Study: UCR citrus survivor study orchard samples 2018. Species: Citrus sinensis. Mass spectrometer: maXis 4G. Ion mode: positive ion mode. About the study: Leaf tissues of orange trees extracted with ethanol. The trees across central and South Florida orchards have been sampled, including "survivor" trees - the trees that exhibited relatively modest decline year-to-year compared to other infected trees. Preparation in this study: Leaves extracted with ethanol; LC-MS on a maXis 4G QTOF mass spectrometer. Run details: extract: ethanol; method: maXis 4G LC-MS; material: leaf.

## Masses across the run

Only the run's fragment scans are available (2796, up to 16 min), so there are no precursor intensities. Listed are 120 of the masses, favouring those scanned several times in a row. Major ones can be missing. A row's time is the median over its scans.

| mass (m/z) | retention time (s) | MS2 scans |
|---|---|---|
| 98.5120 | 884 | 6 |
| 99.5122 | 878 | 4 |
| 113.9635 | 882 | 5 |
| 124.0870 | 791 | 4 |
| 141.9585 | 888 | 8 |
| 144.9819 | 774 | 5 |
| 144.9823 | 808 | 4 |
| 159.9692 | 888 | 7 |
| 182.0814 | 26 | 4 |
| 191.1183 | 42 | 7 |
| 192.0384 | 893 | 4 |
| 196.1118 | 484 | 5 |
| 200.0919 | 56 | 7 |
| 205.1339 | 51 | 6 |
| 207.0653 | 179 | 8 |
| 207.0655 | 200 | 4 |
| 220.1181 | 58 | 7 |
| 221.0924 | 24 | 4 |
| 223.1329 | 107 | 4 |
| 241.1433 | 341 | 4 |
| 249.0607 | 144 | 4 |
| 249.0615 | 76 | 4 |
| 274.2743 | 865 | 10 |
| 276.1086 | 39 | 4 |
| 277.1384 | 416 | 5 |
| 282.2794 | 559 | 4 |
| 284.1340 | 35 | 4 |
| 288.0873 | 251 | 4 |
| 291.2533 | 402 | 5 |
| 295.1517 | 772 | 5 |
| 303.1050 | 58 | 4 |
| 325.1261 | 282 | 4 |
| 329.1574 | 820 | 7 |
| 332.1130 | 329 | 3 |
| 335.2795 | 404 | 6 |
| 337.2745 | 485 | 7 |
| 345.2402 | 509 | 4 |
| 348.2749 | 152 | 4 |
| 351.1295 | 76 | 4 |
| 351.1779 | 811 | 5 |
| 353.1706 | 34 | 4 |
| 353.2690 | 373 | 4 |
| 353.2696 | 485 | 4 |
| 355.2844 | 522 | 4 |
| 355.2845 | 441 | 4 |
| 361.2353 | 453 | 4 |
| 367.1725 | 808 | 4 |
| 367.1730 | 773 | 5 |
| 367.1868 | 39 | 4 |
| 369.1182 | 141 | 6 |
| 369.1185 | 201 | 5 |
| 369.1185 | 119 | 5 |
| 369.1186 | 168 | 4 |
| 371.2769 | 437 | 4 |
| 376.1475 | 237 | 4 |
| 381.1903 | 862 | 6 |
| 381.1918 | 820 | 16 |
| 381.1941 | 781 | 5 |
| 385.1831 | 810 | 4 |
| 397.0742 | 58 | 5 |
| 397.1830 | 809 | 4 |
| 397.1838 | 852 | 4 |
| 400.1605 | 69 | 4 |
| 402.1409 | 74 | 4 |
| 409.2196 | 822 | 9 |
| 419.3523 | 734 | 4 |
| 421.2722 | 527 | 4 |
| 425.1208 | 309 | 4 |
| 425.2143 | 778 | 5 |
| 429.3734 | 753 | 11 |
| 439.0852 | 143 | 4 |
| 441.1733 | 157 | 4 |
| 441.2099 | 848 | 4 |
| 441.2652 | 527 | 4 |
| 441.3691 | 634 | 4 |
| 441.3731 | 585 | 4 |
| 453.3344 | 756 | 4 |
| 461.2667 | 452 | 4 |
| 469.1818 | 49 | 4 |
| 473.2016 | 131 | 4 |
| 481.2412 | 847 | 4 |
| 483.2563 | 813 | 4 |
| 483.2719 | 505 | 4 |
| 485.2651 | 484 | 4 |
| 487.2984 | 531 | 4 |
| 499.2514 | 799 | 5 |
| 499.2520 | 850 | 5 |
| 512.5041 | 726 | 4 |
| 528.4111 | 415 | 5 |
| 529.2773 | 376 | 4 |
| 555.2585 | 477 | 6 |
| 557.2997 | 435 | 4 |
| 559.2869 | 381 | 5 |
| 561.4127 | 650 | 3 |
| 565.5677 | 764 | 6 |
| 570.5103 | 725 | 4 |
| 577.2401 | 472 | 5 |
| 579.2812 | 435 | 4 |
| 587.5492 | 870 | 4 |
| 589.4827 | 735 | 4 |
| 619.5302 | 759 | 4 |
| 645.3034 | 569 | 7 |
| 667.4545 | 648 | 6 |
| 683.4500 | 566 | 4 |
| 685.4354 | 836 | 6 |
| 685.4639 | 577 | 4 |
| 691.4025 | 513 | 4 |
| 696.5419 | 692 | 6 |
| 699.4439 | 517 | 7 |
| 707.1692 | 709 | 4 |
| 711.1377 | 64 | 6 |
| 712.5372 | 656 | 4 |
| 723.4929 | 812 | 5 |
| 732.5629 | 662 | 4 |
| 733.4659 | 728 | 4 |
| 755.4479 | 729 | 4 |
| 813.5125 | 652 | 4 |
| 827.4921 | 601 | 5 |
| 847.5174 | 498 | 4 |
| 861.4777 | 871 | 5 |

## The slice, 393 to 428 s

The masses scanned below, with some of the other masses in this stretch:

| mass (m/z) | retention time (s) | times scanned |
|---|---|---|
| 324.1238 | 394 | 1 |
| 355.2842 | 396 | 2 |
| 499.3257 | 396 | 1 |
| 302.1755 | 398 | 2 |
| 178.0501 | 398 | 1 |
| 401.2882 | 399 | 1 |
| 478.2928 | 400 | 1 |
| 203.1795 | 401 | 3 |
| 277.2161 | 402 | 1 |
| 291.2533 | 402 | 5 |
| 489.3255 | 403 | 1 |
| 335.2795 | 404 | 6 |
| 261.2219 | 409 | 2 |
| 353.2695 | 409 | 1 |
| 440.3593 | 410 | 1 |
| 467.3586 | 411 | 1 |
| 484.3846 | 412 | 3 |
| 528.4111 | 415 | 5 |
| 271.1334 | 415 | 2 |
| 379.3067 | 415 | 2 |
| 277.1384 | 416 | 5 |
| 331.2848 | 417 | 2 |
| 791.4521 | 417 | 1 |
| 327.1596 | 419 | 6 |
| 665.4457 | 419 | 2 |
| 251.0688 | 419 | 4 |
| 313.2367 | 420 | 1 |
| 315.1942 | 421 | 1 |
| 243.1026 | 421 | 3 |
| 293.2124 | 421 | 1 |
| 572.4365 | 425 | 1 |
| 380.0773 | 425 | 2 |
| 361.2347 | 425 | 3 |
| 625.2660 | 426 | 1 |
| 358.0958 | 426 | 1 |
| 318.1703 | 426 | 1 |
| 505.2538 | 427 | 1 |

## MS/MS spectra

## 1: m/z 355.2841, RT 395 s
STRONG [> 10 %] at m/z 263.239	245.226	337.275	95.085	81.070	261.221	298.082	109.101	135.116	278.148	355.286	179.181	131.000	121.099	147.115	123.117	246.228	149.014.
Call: The ion is C21H39O4+.

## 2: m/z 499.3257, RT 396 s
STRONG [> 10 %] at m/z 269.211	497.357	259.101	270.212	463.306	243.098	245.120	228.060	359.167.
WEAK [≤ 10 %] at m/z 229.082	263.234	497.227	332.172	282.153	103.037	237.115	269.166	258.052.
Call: Tentative composition C27H47O8+. A better scan would help confirm this.

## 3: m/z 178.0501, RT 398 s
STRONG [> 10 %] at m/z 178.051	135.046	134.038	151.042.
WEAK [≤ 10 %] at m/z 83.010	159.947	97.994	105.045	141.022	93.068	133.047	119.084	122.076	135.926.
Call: Tentative composition C9H8NO3+. A better scan would help confirm this. Much of the strong signal is not assigned to this ion.

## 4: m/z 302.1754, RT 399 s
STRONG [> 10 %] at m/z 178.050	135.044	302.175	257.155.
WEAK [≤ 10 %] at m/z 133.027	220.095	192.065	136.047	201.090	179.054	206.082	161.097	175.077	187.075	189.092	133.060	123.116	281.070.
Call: Tentative composition C18H24NO3+. A better scan would help confirm this.
Fragment ions: 302.175 C18H24NO3+ precursor; 206.082 C11H12NO3+ loss of C7H12; 192.065 C10H10NO3+ loss of C8H14; 189.092 C12H13O2+ loss of C6H11NO; 187.075 C12H11O2+ loss of C6H13NO; 178.050 C9H8NO3+ loss of C9H16; 161.097 C11H13O+ loss of C7H11NO2; 135.044 C8H7O2+ loss of C10H17NO; 133.027 C8H5O2+ loss of C10H19NO

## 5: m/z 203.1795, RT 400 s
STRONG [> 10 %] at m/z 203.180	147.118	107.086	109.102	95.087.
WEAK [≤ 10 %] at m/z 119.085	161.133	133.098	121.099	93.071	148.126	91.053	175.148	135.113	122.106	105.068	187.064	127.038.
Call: The ion is C15H23+. A better scan would help confirm this.

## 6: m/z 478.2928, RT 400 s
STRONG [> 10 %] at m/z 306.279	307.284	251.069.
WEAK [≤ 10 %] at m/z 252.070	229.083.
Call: Tentatively GP-NAE 18:2, CCCCCC=CCC=CCCCCCCCC(=O)NCCOP(=O)(O)OCC(O)CO or a related isomer (C23H44NO7P, [M+H]+). Class: Glycerophospholipids.
Fragment ions: 306.279 C20H36NO+ loss of C3H9O6P

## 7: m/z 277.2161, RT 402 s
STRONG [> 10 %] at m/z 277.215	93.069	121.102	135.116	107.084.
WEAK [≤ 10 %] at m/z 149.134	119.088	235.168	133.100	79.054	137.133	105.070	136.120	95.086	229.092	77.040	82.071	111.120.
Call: The ion is C18H29O2+.

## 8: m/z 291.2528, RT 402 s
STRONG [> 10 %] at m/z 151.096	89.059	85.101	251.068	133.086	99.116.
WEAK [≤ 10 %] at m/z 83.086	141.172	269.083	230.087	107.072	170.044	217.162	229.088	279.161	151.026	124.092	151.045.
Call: C16H35O4+; most likely C16H34O4 as [M+H]+. No structure assigned.
Fragment ions: 151.096 C6H15O4+ loss of C10H20; 85.101 C6H13+; 83.086 C6H11+
Ranked candidates for C16H34O4 [M+H]+: 2-[2-(2-decoxyethoxy)ethoxy]ethanol, CCCCCCCCCCOCCOCCOCCO: 0.15; other: 0.85

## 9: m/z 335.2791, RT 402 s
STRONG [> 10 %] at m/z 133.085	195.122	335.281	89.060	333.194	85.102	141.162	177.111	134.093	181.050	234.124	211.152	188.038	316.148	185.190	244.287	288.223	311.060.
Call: Tentative composition C18H39O5+.

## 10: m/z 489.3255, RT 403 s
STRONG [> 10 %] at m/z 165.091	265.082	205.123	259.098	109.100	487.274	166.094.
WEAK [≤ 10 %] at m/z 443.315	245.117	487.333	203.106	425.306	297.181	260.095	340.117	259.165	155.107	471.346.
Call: Fragments with one fitting formula: 109.100 C8H13+.

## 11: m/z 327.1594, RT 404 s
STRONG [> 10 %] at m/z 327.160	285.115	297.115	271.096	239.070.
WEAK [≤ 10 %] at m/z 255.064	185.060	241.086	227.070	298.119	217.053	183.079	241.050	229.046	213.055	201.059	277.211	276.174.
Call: Tentative composition C20H23O4+. A better scan would help confirm this.

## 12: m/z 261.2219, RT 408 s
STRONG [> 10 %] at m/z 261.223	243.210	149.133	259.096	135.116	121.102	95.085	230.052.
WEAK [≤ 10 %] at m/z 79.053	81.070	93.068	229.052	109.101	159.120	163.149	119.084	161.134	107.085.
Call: The ion is C18H29O+. May be an in-source fragment.

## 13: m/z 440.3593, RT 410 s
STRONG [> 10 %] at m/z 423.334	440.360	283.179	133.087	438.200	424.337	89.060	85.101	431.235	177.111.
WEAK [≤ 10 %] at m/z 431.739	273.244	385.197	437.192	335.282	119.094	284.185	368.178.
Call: Mass differences fit NH3 to 423.334. Fragments with one fitting formula: 89.060 C4H9O2+, 85.101 C6H13+.

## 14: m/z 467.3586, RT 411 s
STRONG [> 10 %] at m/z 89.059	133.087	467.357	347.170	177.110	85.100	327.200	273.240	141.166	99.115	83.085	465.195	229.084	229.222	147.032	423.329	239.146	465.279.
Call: C24H51O8+; most likely C24H50O8 as [M+H]+. No structure assigned.

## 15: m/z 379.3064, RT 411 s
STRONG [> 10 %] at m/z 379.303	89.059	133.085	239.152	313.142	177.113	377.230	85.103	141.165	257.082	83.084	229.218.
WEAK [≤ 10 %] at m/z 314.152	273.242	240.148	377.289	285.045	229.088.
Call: Tentative composition C20H43O6+. A better scan would help confirm this.

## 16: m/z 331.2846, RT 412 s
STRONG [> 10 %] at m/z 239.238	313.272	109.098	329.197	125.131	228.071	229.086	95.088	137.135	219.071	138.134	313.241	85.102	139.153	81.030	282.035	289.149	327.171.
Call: The ion is C19H39O4+. Much of the strong signal is not assigned to this ion.

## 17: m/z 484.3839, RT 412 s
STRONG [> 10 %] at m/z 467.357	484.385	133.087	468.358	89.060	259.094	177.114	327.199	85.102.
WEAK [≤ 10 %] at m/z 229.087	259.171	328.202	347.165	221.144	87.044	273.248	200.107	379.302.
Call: Elutes with scan 14, and the two masses fit one molecule, C24H50O8, as [M+H]+ there and [M+NH4]+ here. The ion is then C24H54NO8+.
Fragment ions: 484.385 C24H54NO8+ precursor; 467.357 C24H51O8+ loss of NH3; 133.087 C6H13O3+; 89.060 C4H9O2+; 87.044 C4H7O2+; 85.102 C6H13+
Ranked candidates for C24H50O8 [M+NH4]+: CCCCCCCCCCOCCOCCOCCOCCOCCOCCOCCO: 0.24; CCCCCCCCCCC(O)COCCOCCOCCOCCOCCOCCO: 0.04; other: 0.72

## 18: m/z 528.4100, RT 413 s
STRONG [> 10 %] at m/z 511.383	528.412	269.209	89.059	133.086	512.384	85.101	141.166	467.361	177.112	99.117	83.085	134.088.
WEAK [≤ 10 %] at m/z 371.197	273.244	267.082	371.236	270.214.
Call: Tentatively CCCCCCCCCCOCCOCCOCCOCCOCCOCCOCCOCCO or a related isomer (C26H54O9, [M+NH4]+).
Fragment ions: 528.412 C26H58NO9+ precursor; 511.383 C26H55O9+ loss of NH3; 177.112 C8H17O4+; 133.086 C6H13O3+; 99.117 C7H15+; 89.059 C4H9O2+; 85.101 C6H13+; 83.085 C6H11+

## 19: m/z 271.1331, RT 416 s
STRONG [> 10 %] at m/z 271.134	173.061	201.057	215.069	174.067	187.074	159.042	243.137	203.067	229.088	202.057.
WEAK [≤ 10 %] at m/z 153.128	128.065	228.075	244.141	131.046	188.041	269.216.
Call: The ion is C17H19O3+. A better scan would help confirm this.
Fragment ions: 271.134 C17H19O3+ precursor; 243.137 C16H19O2+ loss of CO; 215.069 C13H11O3+ loss of C4H8; 187.074 C12H11O2+ loss of C5H8O; 173.061 C11H9O2+ loss of C6H10O

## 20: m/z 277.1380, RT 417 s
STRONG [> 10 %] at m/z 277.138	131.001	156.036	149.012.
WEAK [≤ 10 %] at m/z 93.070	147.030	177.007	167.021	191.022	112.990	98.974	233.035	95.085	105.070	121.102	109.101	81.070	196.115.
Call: Fragments with one fitting formula: 121.102 C9H13+, 109.101 C8H13+, 105.070 C8H9+, 95.085 C7H11+, 93.070 C7H9+, 81.070 C6H9+.

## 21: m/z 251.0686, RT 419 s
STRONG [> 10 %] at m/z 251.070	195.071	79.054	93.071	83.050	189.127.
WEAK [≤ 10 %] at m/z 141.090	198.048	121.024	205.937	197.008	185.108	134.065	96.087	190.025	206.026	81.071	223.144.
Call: Fragments with one fitting formula: 83.050 C5H7O+, 79.054 C6H7+.

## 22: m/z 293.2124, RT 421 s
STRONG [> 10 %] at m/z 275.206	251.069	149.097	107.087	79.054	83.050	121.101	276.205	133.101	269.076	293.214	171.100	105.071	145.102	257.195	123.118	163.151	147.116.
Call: Tentative composition C18H29O3+.

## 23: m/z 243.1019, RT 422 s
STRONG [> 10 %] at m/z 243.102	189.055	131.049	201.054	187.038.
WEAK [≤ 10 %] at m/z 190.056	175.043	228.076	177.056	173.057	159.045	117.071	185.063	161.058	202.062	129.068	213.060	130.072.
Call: C15H15O3+; most likely C15H14O3 as [M+H]+. No structure assigned. A better scan would help confirm this.
Fragment ions: 243.102 C15H15O3+ precursor; 201.054 C12H9O3+ loss of C3H6; 189.055 C11H9O3+ loss of C4H6; 159.045 C10H7O2+ loss of C5H8O; 131.049 C9H7O+ loss of C6H8O2; 117.071 C9H9+ loss of C6H6O3
Ranked candidates: Meranzin, COc1ccc2ccc(=O)oc2c1CC(O)C(C)(C)O as [M+H-2H2O]+: 0.12; Auraptenol, C=C(C)C(O)Cc1c(OC)ccc2ccc(=O)oc12 as [M+H-H2O]+: 0.04; Micromarin F, COc1ccc2ccc(=O)oc2c1CC=C(C)CO as [M+H-H2O]+: 0.03; 8-(2,3-dihydroxypentyl)-7-methoxychromen-2-one, CCC(O)C(O)Cc1c(OC)ccc2ccc(=O)oc12 as [M+H-2H2O]+: 0.03; other: 0.78

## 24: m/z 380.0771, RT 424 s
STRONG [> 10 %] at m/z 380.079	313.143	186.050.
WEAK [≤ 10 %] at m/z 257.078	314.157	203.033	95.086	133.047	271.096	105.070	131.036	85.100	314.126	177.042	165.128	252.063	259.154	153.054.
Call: The ion is C18H16ClN3NaO3+. This ion alone may not settle the call.

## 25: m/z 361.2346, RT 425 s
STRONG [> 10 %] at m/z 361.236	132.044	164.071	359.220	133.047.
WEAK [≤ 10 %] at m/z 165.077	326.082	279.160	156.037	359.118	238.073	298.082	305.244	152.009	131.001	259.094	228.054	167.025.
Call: Tentative composition C20H34NaO4+. A better scan would help confirm this.

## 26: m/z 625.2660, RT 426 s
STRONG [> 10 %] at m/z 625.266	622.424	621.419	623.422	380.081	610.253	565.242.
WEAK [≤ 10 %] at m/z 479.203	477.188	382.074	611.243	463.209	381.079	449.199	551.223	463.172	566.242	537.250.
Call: The ion is C35H37N4O7+. A better scan would help confirm this.

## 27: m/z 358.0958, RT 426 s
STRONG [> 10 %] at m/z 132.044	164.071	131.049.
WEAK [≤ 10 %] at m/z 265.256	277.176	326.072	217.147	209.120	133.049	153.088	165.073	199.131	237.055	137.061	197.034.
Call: Likely COC(=O)Nc1ccccc1COc1ccn(-c2ccc(Cl)cc2)n1 (C18H16ClN3O3, [M+H]+).
Fragment ions: 164.071 C9H10NO2+ (piece *Cc1ccccc1NC(=O)OC); 132.044 C8H6NO+; 131.049 C9H7O+
Ranked candidates for C18H16ClN3O3 [M+H]+: COC(=O)Nc1ccccc1COc1ccn(-c2ccc(Cl)cc2)n1: 0.72; other: 0.28

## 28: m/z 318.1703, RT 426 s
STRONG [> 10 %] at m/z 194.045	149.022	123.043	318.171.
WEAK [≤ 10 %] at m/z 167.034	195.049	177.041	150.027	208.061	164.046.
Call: The ion is C18H24NO4+.
Fragment ions: 318.171 C18H24NO4+ precursor; 194.045 C9H8NO4+ loss of C9H16; 167.034 C8H7O4+ loss of C10H17N; 123.043 C7H7O2+ loss of C11H17NO2

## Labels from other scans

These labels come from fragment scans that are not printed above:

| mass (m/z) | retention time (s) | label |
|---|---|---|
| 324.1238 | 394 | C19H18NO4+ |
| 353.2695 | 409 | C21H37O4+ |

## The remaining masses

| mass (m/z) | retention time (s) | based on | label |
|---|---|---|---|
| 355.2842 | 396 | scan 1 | probably C21H39O4+ |
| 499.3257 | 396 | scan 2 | tentatively C27H47O8+ |
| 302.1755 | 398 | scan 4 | tentatively C18H24NO3+ |
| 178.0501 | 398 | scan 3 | tentatively C9H8NO3+ (the spectrum may be mixed) |
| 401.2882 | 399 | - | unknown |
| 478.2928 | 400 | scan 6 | tentatively GP-NAE 18:2 or an isomer, C23H44NO7P [M+H]+ |
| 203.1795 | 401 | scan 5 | probably C15H23+ |
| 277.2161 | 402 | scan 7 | probably C18H29O2+ |
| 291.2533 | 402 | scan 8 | probably C16H34O4 [M+H]+ |
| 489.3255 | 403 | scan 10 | unknown |
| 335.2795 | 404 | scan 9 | tentatively C18H39O5+ |
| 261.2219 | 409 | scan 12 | probably C18H29O+ |
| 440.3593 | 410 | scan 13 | unknown |
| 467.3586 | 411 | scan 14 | probably C24H50O8 [M+H]+ |
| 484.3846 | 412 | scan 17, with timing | probably [M+NH4]+ of the molecule that gives 467.3586 (C24H50O8) |
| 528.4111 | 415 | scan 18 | tentatively CCCCCCCCCCOCCOCCOCCOCCOCCOCCOCCOCCO or an isomer, C26H54O9 [M+NH4]+, usually a lab contaminant |
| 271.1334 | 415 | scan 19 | probably C17H19O3+ |
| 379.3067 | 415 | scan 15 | tentatively C20H43O6+ |
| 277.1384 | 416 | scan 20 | unknown |
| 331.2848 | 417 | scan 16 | probably C19H39O4+ (the spectrum may be mixed) |
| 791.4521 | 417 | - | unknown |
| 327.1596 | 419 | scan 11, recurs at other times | tentatively C20H23O4+ (perhaps background, or a peak's tail) |
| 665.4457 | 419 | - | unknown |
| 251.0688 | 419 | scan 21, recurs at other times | unknown (perhaps background, or a peak's tail) |
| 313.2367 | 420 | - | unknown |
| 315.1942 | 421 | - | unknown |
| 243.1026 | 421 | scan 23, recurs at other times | probably C15H14O3 [M+H]+ (perhaps background, or a peak's tail) |
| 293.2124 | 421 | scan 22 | tentatively C18H29O3+ |
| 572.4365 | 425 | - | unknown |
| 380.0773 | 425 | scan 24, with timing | probably [M+Na]+ of the molecule that gives 358.0958 (likely COC(=O)Nc1ccccc1COc1ccn(-c2ccc(Cl)cc2)n1) |
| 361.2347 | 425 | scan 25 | tentatively C20H34NaO4+ |
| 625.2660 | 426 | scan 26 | probably C35H37N4O7+ |
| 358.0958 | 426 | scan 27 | likely COC(=O)Nc1ccccc1COc1ccn(-c2ccc(Cl)cc2)n1, C18H16ClN3O3 [M+H]+ |
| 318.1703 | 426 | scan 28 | C18H24NO4+ |
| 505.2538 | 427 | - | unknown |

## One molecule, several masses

- At 411 s, 2 masses probably come from one molecule, C24H50O8: 467.3586 [M+H]+ and 484.3846 [M+NH4]+.
- At 426 s, 2 masses probably come from one molecule, likely COC(=O)Nc1ccccc1COc1ccn(-c2ccc(Cl)cc2)n1 (C18H16ClN3O3): 358.0958 [M+H]+ and 380.0773 [M+Na]+.